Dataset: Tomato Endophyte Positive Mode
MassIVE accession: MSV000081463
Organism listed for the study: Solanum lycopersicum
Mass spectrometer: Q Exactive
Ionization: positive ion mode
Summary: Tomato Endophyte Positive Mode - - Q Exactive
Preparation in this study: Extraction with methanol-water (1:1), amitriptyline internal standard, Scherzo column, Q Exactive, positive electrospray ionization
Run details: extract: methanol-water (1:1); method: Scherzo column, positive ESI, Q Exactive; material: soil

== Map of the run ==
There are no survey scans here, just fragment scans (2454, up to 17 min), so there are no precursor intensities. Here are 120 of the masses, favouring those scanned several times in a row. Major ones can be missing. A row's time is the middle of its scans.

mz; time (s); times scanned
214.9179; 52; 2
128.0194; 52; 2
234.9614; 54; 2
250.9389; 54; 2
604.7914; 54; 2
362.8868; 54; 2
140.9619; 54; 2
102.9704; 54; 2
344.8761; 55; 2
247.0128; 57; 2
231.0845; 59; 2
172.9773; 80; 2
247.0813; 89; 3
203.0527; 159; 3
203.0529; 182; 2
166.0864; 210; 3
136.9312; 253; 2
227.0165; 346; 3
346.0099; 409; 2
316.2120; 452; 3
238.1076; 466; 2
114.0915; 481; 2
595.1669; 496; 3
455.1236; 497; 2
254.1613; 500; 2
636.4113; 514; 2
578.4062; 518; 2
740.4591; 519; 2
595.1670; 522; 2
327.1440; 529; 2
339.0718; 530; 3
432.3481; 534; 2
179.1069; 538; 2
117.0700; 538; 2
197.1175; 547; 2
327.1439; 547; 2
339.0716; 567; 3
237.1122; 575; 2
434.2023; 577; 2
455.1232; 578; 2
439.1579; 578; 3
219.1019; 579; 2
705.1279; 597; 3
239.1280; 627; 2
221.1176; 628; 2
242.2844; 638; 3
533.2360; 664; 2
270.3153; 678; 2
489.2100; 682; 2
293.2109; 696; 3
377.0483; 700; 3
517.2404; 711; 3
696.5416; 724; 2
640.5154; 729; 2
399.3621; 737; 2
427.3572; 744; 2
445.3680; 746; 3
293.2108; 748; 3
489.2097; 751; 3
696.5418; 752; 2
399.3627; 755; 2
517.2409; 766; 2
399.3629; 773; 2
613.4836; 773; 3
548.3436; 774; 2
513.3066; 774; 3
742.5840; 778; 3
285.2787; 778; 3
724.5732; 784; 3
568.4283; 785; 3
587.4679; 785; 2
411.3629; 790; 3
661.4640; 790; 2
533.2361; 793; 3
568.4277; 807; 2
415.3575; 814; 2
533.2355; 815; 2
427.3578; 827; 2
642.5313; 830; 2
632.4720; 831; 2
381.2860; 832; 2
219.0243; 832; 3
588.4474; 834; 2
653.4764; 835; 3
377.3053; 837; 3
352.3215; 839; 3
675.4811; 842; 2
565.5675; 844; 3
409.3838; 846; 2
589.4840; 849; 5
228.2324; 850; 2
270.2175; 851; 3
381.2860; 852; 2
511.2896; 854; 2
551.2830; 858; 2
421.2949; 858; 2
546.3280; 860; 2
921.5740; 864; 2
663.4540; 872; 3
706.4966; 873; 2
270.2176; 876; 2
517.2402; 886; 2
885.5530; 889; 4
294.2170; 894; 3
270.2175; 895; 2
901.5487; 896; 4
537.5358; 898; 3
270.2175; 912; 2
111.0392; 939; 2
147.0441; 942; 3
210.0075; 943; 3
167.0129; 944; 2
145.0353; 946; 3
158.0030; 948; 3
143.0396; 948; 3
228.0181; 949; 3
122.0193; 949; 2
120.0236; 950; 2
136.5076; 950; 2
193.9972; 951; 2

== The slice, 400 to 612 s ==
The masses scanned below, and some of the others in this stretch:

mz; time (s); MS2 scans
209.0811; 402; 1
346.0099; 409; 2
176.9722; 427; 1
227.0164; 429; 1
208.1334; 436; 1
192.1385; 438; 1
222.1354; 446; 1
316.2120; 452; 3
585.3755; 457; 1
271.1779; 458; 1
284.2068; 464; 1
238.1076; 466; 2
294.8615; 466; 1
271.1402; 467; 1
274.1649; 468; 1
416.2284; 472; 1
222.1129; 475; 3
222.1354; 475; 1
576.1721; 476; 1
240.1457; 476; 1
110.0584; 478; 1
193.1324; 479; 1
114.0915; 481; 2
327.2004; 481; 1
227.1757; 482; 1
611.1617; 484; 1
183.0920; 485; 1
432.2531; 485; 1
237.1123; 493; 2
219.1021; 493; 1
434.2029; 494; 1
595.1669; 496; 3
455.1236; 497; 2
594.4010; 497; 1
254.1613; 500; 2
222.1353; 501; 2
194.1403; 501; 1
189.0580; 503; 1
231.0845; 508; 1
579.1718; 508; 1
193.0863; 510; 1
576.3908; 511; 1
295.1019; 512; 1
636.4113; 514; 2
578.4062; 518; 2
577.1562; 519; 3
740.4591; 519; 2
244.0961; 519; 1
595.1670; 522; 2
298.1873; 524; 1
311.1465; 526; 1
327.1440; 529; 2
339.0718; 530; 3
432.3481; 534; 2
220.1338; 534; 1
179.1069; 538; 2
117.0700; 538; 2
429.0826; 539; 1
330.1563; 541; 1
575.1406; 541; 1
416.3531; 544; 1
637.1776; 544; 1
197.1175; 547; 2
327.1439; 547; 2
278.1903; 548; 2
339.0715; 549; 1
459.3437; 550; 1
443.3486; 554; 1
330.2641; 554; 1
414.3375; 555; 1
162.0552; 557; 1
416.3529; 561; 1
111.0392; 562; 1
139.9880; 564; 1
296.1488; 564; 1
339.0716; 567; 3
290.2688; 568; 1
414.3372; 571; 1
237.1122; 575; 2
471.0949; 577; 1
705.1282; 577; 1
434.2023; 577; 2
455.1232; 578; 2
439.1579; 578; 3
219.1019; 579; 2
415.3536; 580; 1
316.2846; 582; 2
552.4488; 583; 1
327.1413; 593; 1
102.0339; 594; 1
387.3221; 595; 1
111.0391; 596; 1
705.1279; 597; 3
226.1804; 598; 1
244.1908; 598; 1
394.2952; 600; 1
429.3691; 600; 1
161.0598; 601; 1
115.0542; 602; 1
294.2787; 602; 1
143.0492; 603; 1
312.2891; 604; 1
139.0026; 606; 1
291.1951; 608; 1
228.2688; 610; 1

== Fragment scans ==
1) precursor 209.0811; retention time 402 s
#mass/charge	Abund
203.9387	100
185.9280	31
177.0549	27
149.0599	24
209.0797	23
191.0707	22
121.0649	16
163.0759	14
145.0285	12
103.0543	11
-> Composition C11H13O4+; not identified further.

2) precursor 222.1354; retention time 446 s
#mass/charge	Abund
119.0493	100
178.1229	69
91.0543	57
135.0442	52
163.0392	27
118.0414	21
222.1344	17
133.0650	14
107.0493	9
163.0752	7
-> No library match. No formula scored well.

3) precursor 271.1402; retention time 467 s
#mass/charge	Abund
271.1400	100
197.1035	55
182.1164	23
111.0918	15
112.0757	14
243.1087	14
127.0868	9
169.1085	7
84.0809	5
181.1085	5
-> Likely formula C11H18N4O4 ([M+H]+, ion C11H19N4O4+). Estimated probability 0.79.
Assigned peaks:
- m/z 271.1400 C11H19N4O4+ precursor
- m/z 243.1087 C9H15N4O4+
- m/z 197.1035 C8H13N4O2+
- m/z 182.1164 C8H14N4O+•
- m/z 181.1085 C8H13N4O+
- m/z 169.1085 C7H13N4O+
- m/z 127.0868 C6H11N2O+
- m/z 112.0757 C6H10NO+
- m/z 111.0918 C6H11N2+
- m/z 84.0809 C5H10N+

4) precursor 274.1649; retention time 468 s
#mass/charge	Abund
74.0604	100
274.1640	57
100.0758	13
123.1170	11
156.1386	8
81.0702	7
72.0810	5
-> Likely formula C13H23NO5 ([M+H]+, ion C13H24NO5+). Estimated probability 0.99. Class: Piperidines.
Assigned peaks:
- m/z 274.1640 C13H24NO5+ precursor
- m/z 156.1386 C9H18NO+
- m/z 123.1170 C9H15+
- m/z 100.0758 C5H10NO+
- m/z 81.0702 C6H9+
- m/z 74.0604 C3H8NO+
- m/z 72.0810 C4H10N+
Structure candidates for C13H23NO5 [M+H]+, most likely first:
- 42% CC1(C)CC(OC(=O)CCC(=O)O)CC(C)(C)N1O
- 17% CC(C(=O)O)C(=O)OC1CC(C)(C)N(O)C(C)(C)C1
- 6% CC1(C)CCC(OC(=O)CCC(=O)O)C(C)(C)N1O
- 5% 1-O-ethyl 2-O-(1-hydroxy-2,2,6,6-tetramethylpiperidin-4-yl), CCOC(=O)C(=O)OC1CC(C)(C)N(O)C(C)(C)C1
- 5% CC1(C)C(O)CCN(OC(=O)CCC(=O)O)C1(C)C
- 25% something else

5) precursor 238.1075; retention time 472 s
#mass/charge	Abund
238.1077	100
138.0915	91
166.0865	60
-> Composition C12H16NO4+; not identified further. Estimated probability 0.99.
Assigned peaks:
- m/z 238.1077 C12H16NO4+ precursor
- m/z 166.0865 C9H12NO2+
- m/z 138.0915 C8H12NO+

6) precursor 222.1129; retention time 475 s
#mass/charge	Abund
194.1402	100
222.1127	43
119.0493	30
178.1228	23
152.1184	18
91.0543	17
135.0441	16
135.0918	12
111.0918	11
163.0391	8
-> Best ion formula, uncertain: C12H16NO3+.

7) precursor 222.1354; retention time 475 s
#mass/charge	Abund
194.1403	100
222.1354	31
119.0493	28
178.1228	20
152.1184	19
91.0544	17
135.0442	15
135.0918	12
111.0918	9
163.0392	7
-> Best ion formula, uncertain: C10H16N5O+. This ion alone may not settle the call. Estimated probability 0.89.
Assigned peaks:
- m/z 222.1354 C10H16N5O+ precursor
- m/z 194.1403 C9H16N5+
- m/z 152.1184 C8H14N3+
- m/z 135.0918 C8H11N2+
- m/z 111.0918 C6H11N2+
- m/z 91.0544 C7H7+

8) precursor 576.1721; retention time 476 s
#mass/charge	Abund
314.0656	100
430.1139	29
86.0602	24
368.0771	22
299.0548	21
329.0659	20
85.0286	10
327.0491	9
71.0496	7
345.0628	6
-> Best ion formula, uncertain: C27H30NO13+. This ion alone may not settle the call. Estimated probability 0.58.
Assigned peaks:
- m/z 430.1139 C21H20NO9+
- m/z 368.0771 C19H14NO7+
- m/z 345.0628 C17H13O8+
- m/z 329.0659 C17H13O7+
- m/z 327.0491 C17H11O7+
- m/z 314.0656 C16H12NO6+
- m/z 299.0548 C16H11O6+
- m/z 86.0602 C4H8NO+
- m/z 85.0286 C4H5O2+
- m/z 71.0496 C4H7O+

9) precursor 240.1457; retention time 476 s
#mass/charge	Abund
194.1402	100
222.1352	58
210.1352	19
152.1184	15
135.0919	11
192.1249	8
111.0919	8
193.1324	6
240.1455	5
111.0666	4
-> Likely formula C10H17N5O2 ([M+H]+, ion C10H18N5O2+). Estimated probability 0.93.
Assigned peaks:
- m/z 240.1455 C10H18N5O2+ precursor
- m/z 222.1352 C10H16N5O+
- m/z 210.1352 C9H16N5O+
- m/z 194.1402 C9H16N5+
- m/z 192.1249 C9H14N5+
- m/z 152.1184 C8H14N3+
- m/z 135.0919 C8H11N2+
- m/z 111.0919 C6H11N2+
- m/z 111.0666 C4H7N4+
Structure candidates for C10H17N5O2 [M+H]+, most likely first:
- 7% Nc1cc(N2CCCCC2)nc(=NCO)n1O (in silico)
- 3% N=c1nc(N2CCCCC2)cc(N)n1OCO (in silico)
- 90% something else

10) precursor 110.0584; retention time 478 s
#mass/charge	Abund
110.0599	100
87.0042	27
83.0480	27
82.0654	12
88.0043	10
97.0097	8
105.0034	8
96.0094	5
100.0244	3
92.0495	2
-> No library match. No formula scored well. Precursor loses HCN to 83.0480. Low-mass fragments fit 92.0495 C6H6N+, 82.0654 C5H8N+.

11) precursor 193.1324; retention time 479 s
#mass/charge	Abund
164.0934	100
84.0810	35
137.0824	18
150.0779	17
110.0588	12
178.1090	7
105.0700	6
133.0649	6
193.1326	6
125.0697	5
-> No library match. No formula scored well. Low-mass fragments fit 105.0700 C8H9+, 84.0810 C5H10N+.

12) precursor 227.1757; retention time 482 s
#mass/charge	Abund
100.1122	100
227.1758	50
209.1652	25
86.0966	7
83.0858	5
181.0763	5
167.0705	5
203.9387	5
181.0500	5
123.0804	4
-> Composition C12H23N2O2+; not identified further. Estimated probability 1.00.
Assigned peaks:
- m/z 227.1758 C12H23N2O2+ precursor
- m/z 209.1652 C12H21N2O+
- m/z 123.0804 C8H11O+
- m/z 100.1122 C6H14N+
- m/z 86.0966 C5H12N+
- m/z 83.0858 C6H11+

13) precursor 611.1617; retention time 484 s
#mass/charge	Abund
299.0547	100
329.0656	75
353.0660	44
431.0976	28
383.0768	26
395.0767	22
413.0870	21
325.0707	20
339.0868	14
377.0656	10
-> Composition C27H31O16+; not identified further. Estimated probability 1.00. Class: Flavonoids.
Assigned peaks:
- m/z 431.0976 C21H19O10+
- m/z 413.0870 C21H17O9+
- m/z 383.0768 C20H15O8+
- m/z 353.0660 C19H13O7+
- m/z 339.0868 C19H15O6+
- m/z 329.0656 C17H13O7+
- m/z 325.0707 C18H13O6+
- m/z 299.0547 C16H11O6+

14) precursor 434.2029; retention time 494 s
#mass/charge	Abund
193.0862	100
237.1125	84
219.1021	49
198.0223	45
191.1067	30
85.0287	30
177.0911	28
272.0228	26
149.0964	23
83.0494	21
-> Likely formula C19H28O10 ([M+NH4]+, ion C19H32NO10+). Estimated probability 0.91.
Assigned peaks:
- m/z 237.1125 C13H17O4+
- m/z 219.1021 C13H15O3+
- m/z 193.0862 C11H13O3+
- m/z 191.1067 C12H15O2+
- m/z 177.0911 C11H13O2+
- m/z 149.0964 C10H13O+
- m/z 85.0287 C4H5O2+
- m/z 83.0494 C5H7O+

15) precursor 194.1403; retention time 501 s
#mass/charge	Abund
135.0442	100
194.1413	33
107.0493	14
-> Best ion formula, uncertain: C9H16N5+. This spectrum alone may not be enough to confirm it.

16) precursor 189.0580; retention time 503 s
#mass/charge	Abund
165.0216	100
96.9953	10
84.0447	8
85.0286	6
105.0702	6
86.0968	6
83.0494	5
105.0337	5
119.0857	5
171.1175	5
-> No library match. No formula scored well. Low-mass fragments fit 85.0286 C4H5O2+, 83.0494 C5H7O+.

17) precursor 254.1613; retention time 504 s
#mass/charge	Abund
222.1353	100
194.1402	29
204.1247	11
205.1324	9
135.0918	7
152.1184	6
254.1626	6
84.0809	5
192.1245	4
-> Best ion formula, uncertain: C11H20N5O2+. Estimated probability 0.51.
Assigned peaks:
- m/z 254.1626 C11H20N5O2+ precursor
- m/z 222.1353 C10H16N5O+
- m/z 204.1247 C10H14N5+
- m/z 194.1402 C9H16N5+
- m/z 192.1245 C9H14N5+
- m/z 152.1184 C8H14N3+
- m/z 135.0918 C8H11N2+
- m/z 84.0809 C5H10N+

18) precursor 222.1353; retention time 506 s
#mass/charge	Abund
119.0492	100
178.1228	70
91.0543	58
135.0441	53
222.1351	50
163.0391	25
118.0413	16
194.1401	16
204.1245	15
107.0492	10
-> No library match. No formula scored well. Precursor loses H2O to 204.1245, CO to 194.1401.

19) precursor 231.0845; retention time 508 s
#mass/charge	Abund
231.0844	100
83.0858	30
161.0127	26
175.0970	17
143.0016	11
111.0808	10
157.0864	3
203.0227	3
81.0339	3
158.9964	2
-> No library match. No formula scored well. Low-mass fragments fit 81.0339 C5H5O+.

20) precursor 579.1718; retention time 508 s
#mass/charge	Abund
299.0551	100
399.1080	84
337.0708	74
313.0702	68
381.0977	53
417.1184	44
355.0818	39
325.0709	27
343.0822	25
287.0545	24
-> Likely formula C27H30O14 ([M+H]+, ion C27H31O14+). Estimated probability 0.98. Class: Flavonoids.
Assigned peaks:
- m/z 417.1184 C21H21O9+
- m/z 399.1080 C21H19O8+
- m/z 381.0977 C21H17O7+
- m/z 355.0818 C19H15O7+
- m/z 343.0822 C18H15O7+
- m/z 337.0708 C19H13O6+
- m/z 325.0709 C18H13O6+
- m/z 313.0702 C17H13O6+
- m/z 299.0551 C16H11O6+
- m/z 287.0545 C15H11O6+

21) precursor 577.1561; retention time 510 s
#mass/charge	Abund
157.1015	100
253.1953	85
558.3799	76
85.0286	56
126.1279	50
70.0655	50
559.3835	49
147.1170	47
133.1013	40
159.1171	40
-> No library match. No formula scored well. Low-mass fragments fit 159.1171 C12H15+, 157.1015 C12H13+, 147.1170 C11H15+, 133.1013 C10H13+, 126.1279 C8H16N+, 85.0286 C4H5O2+, 70.0655 C4H8N+.

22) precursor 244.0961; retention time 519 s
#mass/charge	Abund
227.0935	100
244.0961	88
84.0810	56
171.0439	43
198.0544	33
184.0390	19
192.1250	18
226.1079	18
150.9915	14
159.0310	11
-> Likely formula C9H14ClN5O ([M+H]+, ion C9H15ClN5O+). Estimated probability 0.94.
Assigned peaks:
- m/z 244.0961 C9H15ClN5O+ precursor
- m/z 227.0935 C9H14ClN5+•
- m/z 198.0544 C7H9ClN5+
- m/z 192.1250 C9H14N5+
- m/z 184.0390 C6H7ClN5+
- m/z 171.0439 C6H8ClN4+
- m/z 84.0810 C5H10N+
Structure candidates for C9H14ClN5O [M+H]+, most likely first:
- 14% N=c1nc(N2CCCCC2)c(Cl)c(N)n1O (in silico)
- 86% something else

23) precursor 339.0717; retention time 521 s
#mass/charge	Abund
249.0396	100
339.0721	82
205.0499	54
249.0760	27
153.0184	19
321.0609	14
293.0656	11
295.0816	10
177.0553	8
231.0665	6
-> Likely formula C15H14O9 ([M+H]+, ion C15H15O9+). Estimated probability 0.98.
Assigned peaks:
- m/z 339.0721 C15H15O9+ precursor
- m/z 321.0609 C15H13O8+
- m/z 295.0816 C14H15O7+
- m/z 293.0656 C14H13O7+
- m/z 249.0760 C13H13O5+
- m/z 249.0396 C12H9O6+
- m/z 231.0665 C13H11O4+
- m/z 205.0499 C11H9O4+
- m/z 177.0553 C10H9O3+
- m/z 153.0184 C7H5O4+

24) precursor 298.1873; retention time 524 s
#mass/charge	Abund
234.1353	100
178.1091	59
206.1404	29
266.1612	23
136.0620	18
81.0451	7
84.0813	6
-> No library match. Formula candidates: C13H24N5O3+ 0.58. Top candidate: [M+H]+ of C13H23N5O3. Under C13H24N5O3+: assigned ions: 266.1612 C12H20N5O2+, 234.1353 C11H16N5O+, 206.1404 C10H16N5+, 178.1091 C8H12N5+, 136.0620 C5H6N5+, 84.0813 C5H10N+, 81.0451 C4H5N2+. Precursor loses CH4O to 266.1612.

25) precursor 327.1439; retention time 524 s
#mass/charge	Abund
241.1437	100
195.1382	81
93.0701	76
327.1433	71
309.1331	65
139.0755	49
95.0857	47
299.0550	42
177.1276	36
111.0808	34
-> Best ion formula, uncertain: C16H23O7+. Estimated probability 0.78.
Assigned peaks:
- m/z 327.1433 C16H23O7+ precursor
- m/z 309.1331 C16H21O6+
- m/z 241.1437 C13H21O4+
- m/z 195.1382 C12H19O2+
- m/z 177.1276 C12H17O+
- m/z 139.0755 C8H11O2+
- m/z 111.0808 C7H11O+
- m/z 95.0857 C7H11+
- m/z 93.0701 C7H9+

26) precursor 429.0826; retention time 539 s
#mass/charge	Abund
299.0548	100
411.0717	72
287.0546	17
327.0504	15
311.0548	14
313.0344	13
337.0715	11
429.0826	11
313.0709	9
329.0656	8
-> Likely formula C21H16O10 ([M+H]+, ion C21H17O10+). Estimated probability 0.94. Class: Flavonoids.
Assigned peaks:
- m/z 429.0826 C21H17O10+ precursor
- m/z 411.0717 C21H15O9+
- m/z 337.0715 C19H13O6+
- m/z 329.0656 C17H13O7+
- m/z 327.0504 C17H11O7+
- m/z 313.0709 C17H13O6+
- m/z 313.0344 C16H9O7+
- m/z 311.0548 C17H11O6+
- m/z 299.0548 C16H11O6+
- m/z 287.0546 C15H11O6+

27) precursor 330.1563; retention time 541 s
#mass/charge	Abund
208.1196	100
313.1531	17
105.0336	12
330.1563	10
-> Best ion formula, uncertain: C16H20N5O3+. Estimated probability 0.69.
Assigned peaks:
- m/z 330.1563 C16H20N5O3+ precursor
- m/z 313.1531 C16H19N5O2+•
- m/z 208.1196 C9H14N5O+
- m/z 105.0336 C7H5O+

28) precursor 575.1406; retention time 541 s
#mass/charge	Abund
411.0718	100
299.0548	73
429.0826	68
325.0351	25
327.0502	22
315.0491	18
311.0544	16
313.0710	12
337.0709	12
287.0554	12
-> Likely formula C27H26O14 ([M+H]+, ion C27H27O14+). Estimated probability 0.98. Class: Flavonoids.
Assigned peaks:
- m/z 429.0826 C21H17O10+
- m/z 411.0718 C21H15O9+
- m/z 337.0709 C19H13O6+
- m/z 327.0502 C17H11O7+
- m/z 325.0351 C17H9O7+
- m/z 315.0491 C16H11O7+
- m/z 313.0710 C17H13O6+
- m/z 311.0544 C17H11O6+
- m/z 299.0548 C16H11O6+
- m/z 287.0554 C15H11O6+

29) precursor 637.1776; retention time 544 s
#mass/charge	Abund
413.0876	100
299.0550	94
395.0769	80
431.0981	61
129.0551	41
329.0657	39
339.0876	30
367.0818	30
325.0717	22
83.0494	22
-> Likely formula C29H32O16 ([M+H]+, ion C29H33O16+). Estimated probability 0.98.
Assigned peaks:
- m/z 431.0981 C21H19O10+
- m/z 413.0876 C21H17O9+
- m/z 395.0769 C21H15O8+
- m/z 367.0818 C20H15O7+
- m/z 339.0876 C19H15O6+
- m/z 329.0657 C17H13O7+
- m/z 325.0717 C18H13O6+
- m/z 299.0550 C16H11O6+
- m/z 129.0551 C6H9O3+
- m/z 83.0494 C5H7O+

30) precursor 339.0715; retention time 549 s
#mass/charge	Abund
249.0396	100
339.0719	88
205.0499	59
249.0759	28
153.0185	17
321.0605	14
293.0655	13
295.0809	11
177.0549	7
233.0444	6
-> Likely formula C15H14O9 ([M+H]+, ion C15H15O9+). Estimated probability 0.98.
Assigned peaks:
- m/z 339.0719 C15H15O9+ precursor
- m/z 321.0605 C15H13O8+
- m/z 295.0809 C14H15O7+
- m/z 293.0655 C14H13O7+
- m/z 249.0759 C13H13O5+
- m/z 249.0396 C12H9O6+
- m/z 233.0444 C12H9O5+
- m/z 205.0499 C11H9O4+
- m/z 177.0549 C10H9O3+
- m/z 153.0185 C7H5O4+

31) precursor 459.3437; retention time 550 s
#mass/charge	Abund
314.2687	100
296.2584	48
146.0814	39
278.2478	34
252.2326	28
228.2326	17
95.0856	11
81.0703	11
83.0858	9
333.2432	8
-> Best ion formula, uncertain: C24H47N2O6+. Estimated probability 0.85.
Assigned peaks:
- m/z 333.2432 C21H33O3+
- m/z 314.2687 C18H36NO3+
- m/z 296.2584 C18H34NO2+
- m/z 278.2478 C18H32NO+
- m/z 252.2326 C16H30NO+
- m/z 228.2326 C14H30NO+
- m/z 146.0814 C6H12NO3+
- m/z 95.0856 C7H11+
- m/z 83.0858 C6H11+
- m/z 81.0703 C6H9+

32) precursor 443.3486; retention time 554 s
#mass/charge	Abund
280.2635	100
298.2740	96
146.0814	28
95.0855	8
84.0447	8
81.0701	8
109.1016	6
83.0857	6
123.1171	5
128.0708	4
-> Likely formula C24H46N2O5 ([M+H]+, ion C24H47N2O5+). Estimated probability 0.94. Class: Organooxygen compounds.
Assigned peaks:
- m/z 298.2740 C18H36NO2+
- m/z 280.2635 C18H34NO+
- m/z 146.0814 C6H12NO3+
- m/z 128.0708 C6H10NO2+
- m/z 123.1171 C9H15+
- m/z 109.1016 C8H13+
- m/z 95.0855 C7H11+
- m/z 84.0447 C4H6NO+
- m/z 83.0857 C6H11+
- m/z 81.0701 C6H9+
Structure candidates for C24H46N2O5 [M+H]+, most likely first:
- 46% CCC1CCCC(C)CCC(OC2OC(C)C(O)C(N)C2O)C(CC)CCCNC1=O
- 13% CCC1CCCC(CC)C(=O)NCCCC(C)C(OC2OC(C)C(O)C(N)C2O)CC1
- 6% CCC1CCCC(C)C(=O)NCCCC(CC)C(OC2OC(C)C(O)C(N)C2O)CC1
- 35% something else

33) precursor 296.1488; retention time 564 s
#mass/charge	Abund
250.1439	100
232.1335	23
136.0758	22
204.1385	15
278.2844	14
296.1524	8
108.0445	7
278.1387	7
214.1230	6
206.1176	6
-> Likely formula C15H21NO5 ([M+H]+, ion C15H22NO5+). Estimated probability 0.87.
Assigned peaks:
- m/z 296.1524 C15H22NO5+ precursor
- m/z 278.1387 C15H20NO4+
- m/z 250.1439 C14H20NO3+
- m/z 232.1335 C14H18NO2+
- m/z 214.1230 C14H16NO+
- m/z 206.1176 C12H16NO2+
- m/z 204.1385 C13H18NO+
- m/z 136.0758 C8H10NO+
- m/z 108.0445 C6H6NO+

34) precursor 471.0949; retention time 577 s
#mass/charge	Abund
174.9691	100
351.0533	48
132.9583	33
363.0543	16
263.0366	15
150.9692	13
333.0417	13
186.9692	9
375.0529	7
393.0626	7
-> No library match. Formula candidates: C20H23O11S+ 0.86. Top candidate: [M+H]+ of C20H22O11S. Under C20H23O11S+: peaks explained: 393.0626 C18H17O8S+, 375.0529 C18H15O7S+, 363.0543 C17H15O7S+, 351.0533 C16H15O7S+, 263.0366 C13H11O4S+, 174.9691 C5H3O5S+, 150.9692 C3H3O5S+, 132.9583 C3HO4S+.

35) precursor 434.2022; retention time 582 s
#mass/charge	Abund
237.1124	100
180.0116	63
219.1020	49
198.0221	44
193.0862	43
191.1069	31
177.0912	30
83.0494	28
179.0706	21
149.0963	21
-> Likely formula C19H28O10 ([M+NH4]+, ion C19H32NO10+). Estimated probability 0.91.
Assigned peaks:
- m/z 237.1124 C13H17O4+
- m/z 219.1020 C13H15O3+
- m/z 193.0862 C11H13O3+
- m/z 191.1069 C12H15O2+
- m/z 179.0706 C10H11O3+
- m/z 177.0912 C11H13O2+
- m/z 149.0963 C10H13O+
- m/z 83.0494 C5H7O+

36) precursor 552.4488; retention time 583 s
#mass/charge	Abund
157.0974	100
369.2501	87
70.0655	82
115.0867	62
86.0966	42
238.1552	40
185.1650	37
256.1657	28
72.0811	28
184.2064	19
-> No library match. Formula candidates: C30H58N5O4+ 0.20. Low-mass fragments fit 115.0867 C5H11N2O+, 86.0966 C5H12N+, 72.0811 C4H10N+, 70.0655 C4H8N+.

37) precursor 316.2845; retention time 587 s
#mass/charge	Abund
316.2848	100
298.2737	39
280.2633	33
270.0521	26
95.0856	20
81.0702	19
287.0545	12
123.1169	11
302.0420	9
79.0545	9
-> Composition C18H38NO3+; not identified further. Estimated probability 0.96.
Assigned peaks:
- m/z 316.2848 C18H38NO3+ precursor
- m/z 298.2737 C18H36NO2+
- m/z 280.2633 C18H34NO+
- m/z 123.1169 C9H15+
- m/z 95.0856 C7H11+
- m/z 81.0702 C6H9+
- m/z 79.0545 C6H7+

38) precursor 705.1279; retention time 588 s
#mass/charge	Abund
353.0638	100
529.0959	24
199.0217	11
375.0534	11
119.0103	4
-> Composition C29H30NaO19+; not identified further. Estimated probability 0.98. Class: Flavonoids.
Assigned peaks:
- m/z 529.0959 C23H22NaO13+
- m/z 375.0534 C12H16NaO12+
- m/z 353.0638 C17H14NaO7+
- m/z 199.0217 C6H8NaO6+
- m/z 119.0103 C5H4NaO2+

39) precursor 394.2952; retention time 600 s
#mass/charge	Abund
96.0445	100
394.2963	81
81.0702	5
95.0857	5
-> Best ion formula, uncertain: C23H40NO4+. This ion alone may not settle the call. Estimated probability 0.72.
Assigned peaks:
- m/z 394.2963 C23H40NO4+ precursor
- m/z 96.0445 C5H6NO+
- m/z 95.0857 C7H11+
- m/z 81.0702 C6H9+

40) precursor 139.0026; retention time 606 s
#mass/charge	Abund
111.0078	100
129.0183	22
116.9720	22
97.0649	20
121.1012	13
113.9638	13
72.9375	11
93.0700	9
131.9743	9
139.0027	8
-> Composition C6H3O4+; not identified further.

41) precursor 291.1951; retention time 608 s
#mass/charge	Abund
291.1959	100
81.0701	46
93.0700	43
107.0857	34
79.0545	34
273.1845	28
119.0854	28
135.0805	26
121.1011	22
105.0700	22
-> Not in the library, but it fragments like FA 18:4;O offset by -2.0157 = -H2. 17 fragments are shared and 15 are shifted. Formula C18H26O3, [M+H]+. Most simply two fewer hydrogens (one more ring or double bond), position undetermined. Treat the relationship as a lead only.
Assigned peaks:
- m/z 291.1959 C18H27O3+ precursor
- m/z 273.1845 C18H25O2+
- m/z 135.0805 C9H11O+
- m/z 121.1011 C9H13+
- m/z 119.0854 C9H11+
- m/z 107.0857 C8H11+
- m/z 105.0700 C8H9+
- m/z 93.0700 C7H9+
- m/z 81.0701 C6H9+
- m/z 79.0545 C6H7+

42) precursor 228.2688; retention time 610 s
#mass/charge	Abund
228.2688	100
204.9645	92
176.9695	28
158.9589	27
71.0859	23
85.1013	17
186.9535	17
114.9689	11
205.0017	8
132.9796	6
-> Best ion formula, uncertain: C15H34N+. Some main peaks are unassigned, so the spectrum may be mixed.

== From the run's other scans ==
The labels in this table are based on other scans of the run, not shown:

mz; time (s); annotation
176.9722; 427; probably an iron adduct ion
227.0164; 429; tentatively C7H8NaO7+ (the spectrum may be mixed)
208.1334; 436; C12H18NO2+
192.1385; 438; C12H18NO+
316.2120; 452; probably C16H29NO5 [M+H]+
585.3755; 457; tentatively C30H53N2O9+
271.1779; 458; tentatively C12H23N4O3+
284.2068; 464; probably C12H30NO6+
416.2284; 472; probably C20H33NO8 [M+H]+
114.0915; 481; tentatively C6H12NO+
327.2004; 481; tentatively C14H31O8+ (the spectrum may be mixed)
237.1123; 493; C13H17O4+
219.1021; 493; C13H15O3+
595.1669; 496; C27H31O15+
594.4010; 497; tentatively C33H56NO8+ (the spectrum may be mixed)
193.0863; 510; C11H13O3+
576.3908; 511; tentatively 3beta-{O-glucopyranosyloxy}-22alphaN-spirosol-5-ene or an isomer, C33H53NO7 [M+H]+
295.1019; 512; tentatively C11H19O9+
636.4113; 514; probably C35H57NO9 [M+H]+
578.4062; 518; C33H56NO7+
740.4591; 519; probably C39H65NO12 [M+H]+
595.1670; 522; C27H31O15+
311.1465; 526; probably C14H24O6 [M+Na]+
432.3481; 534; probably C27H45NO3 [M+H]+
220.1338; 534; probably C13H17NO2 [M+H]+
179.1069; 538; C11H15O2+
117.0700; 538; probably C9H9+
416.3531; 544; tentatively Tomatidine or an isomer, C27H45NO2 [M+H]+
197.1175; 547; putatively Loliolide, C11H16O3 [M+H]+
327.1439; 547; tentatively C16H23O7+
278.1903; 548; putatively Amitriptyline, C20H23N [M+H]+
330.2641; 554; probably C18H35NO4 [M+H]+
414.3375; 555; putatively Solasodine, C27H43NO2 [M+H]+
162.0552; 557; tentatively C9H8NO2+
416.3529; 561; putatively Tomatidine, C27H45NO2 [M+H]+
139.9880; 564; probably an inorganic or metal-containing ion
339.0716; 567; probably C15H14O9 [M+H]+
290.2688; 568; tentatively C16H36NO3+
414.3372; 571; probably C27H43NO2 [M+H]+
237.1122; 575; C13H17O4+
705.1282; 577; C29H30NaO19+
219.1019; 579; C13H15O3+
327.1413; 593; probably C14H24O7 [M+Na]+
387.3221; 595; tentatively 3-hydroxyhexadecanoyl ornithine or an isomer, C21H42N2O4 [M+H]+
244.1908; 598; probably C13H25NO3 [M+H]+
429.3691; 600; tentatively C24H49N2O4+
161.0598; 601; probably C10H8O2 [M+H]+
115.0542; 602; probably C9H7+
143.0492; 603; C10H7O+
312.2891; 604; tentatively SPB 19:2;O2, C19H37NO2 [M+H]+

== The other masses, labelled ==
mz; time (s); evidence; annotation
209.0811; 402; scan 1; probably C11H13O4+
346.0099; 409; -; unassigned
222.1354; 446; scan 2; unassigned
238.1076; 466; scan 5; C12H16NO4+
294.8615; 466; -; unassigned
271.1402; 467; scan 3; probably C11H18N4O4 [M+H]+
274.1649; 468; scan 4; probably C13H23NO5 [M+H]+
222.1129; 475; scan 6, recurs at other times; tentatively C12H16NO3+ (perhaps background, or a peak's tail)
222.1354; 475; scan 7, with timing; probably [M+H-H2O]+ of the molecule that gives 240.1457 (C10H17N5O2)
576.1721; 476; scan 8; tentatively C27H30NO13+
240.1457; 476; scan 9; probably C10H17N5O2 [M+H]+
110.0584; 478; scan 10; unassigned
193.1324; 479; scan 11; unassigned
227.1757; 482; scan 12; C12H23N2O2+
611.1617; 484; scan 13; C27H31O16+
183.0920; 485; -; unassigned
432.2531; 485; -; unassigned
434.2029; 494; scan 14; probably C19H28O10 [M+NH4]+
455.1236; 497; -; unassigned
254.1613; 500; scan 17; tentatively C11H20N5O2+
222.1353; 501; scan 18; unassigned
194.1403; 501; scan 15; tentatively C9H16N5+
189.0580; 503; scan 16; unassigned
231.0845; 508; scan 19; unassigned
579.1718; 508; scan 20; probably C27H30O14 [M+H]+
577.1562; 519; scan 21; unassigned
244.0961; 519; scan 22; probably C9H14ClN5O [M+H]+
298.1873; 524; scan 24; unassigned
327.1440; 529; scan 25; tentatively C16H23O7+
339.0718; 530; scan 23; probably C15H14O9 [M+H]+
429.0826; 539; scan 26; probably C21H16O10 [M+H]+
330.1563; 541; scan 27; tentatively C16H20N5O3+
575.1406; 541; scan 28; probably C27H26O14 [M+H]+
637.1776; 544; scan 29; probably C29H32O16 [M+H]+
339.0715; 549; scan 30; probably C15H14O9 [M+H]+
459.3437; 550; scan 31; tentatively C24H47N2O6+
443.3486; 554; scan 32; probably C24H46N2O5 [M+H]+
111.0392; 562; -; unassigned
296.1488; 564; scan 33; probably C15H21NO5 [M+H]+
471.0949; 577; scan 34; unassigned
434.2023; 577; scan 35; probably C19H28O10 [M+NH4]+
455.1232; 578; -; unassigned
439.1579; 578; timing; probably [M+Na]+ of the molecule that gives 434.2023 (C19H28O10)
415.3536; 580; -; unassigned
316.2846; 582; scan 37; C18H38NO3+
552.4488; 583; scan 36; unassigned
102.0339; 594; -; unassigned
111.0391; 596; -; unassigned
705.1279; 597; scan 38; C29H30NaO19+
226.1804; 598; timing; probably [M+H-H2O]+ of the molecule that gives 244.1908 (C13H25NO3)
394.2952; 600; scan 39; tentatively C23H40NO4+
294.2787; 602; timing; probably [M+H-H2O]+ of the molecule that gives 312.2891 (tentatively SPB 19:2;O2)
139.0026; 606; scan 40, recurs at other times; probably C6H3O4+ (perhaps background, or a peak's tail)
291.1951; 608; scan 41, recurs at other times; probably C18H26O3 [M+H]+ (perhaps background, or a peak's tail)
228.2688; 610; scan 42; tentatively C15H34N+ (the spectrum may be mixed)

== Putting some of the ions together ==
- At 476 s, 2 masses probably come from one molecule, C10H17N5O2: 240.1457 [M+H]+ and 222.1354 [M+H-H2O]+.
- At 577 s, 2 masses probably come from one molecule, C19H28O10: 434.2023 [M+NH4]+ and 439.1579 [M+Na]+.
- At 598 s, 2 masses probably come from one molecule, C13H25NO3: 244.1908 [M+H]+ and 226.1804 [M+H-H2O]+.
- At 604 s, 2 masses probably come from one molecule, tentatively SPB 19:2;O2 (C19H37NO2): 312.2891 [M+H]+ and 294.2787 [M+H-H2O]+.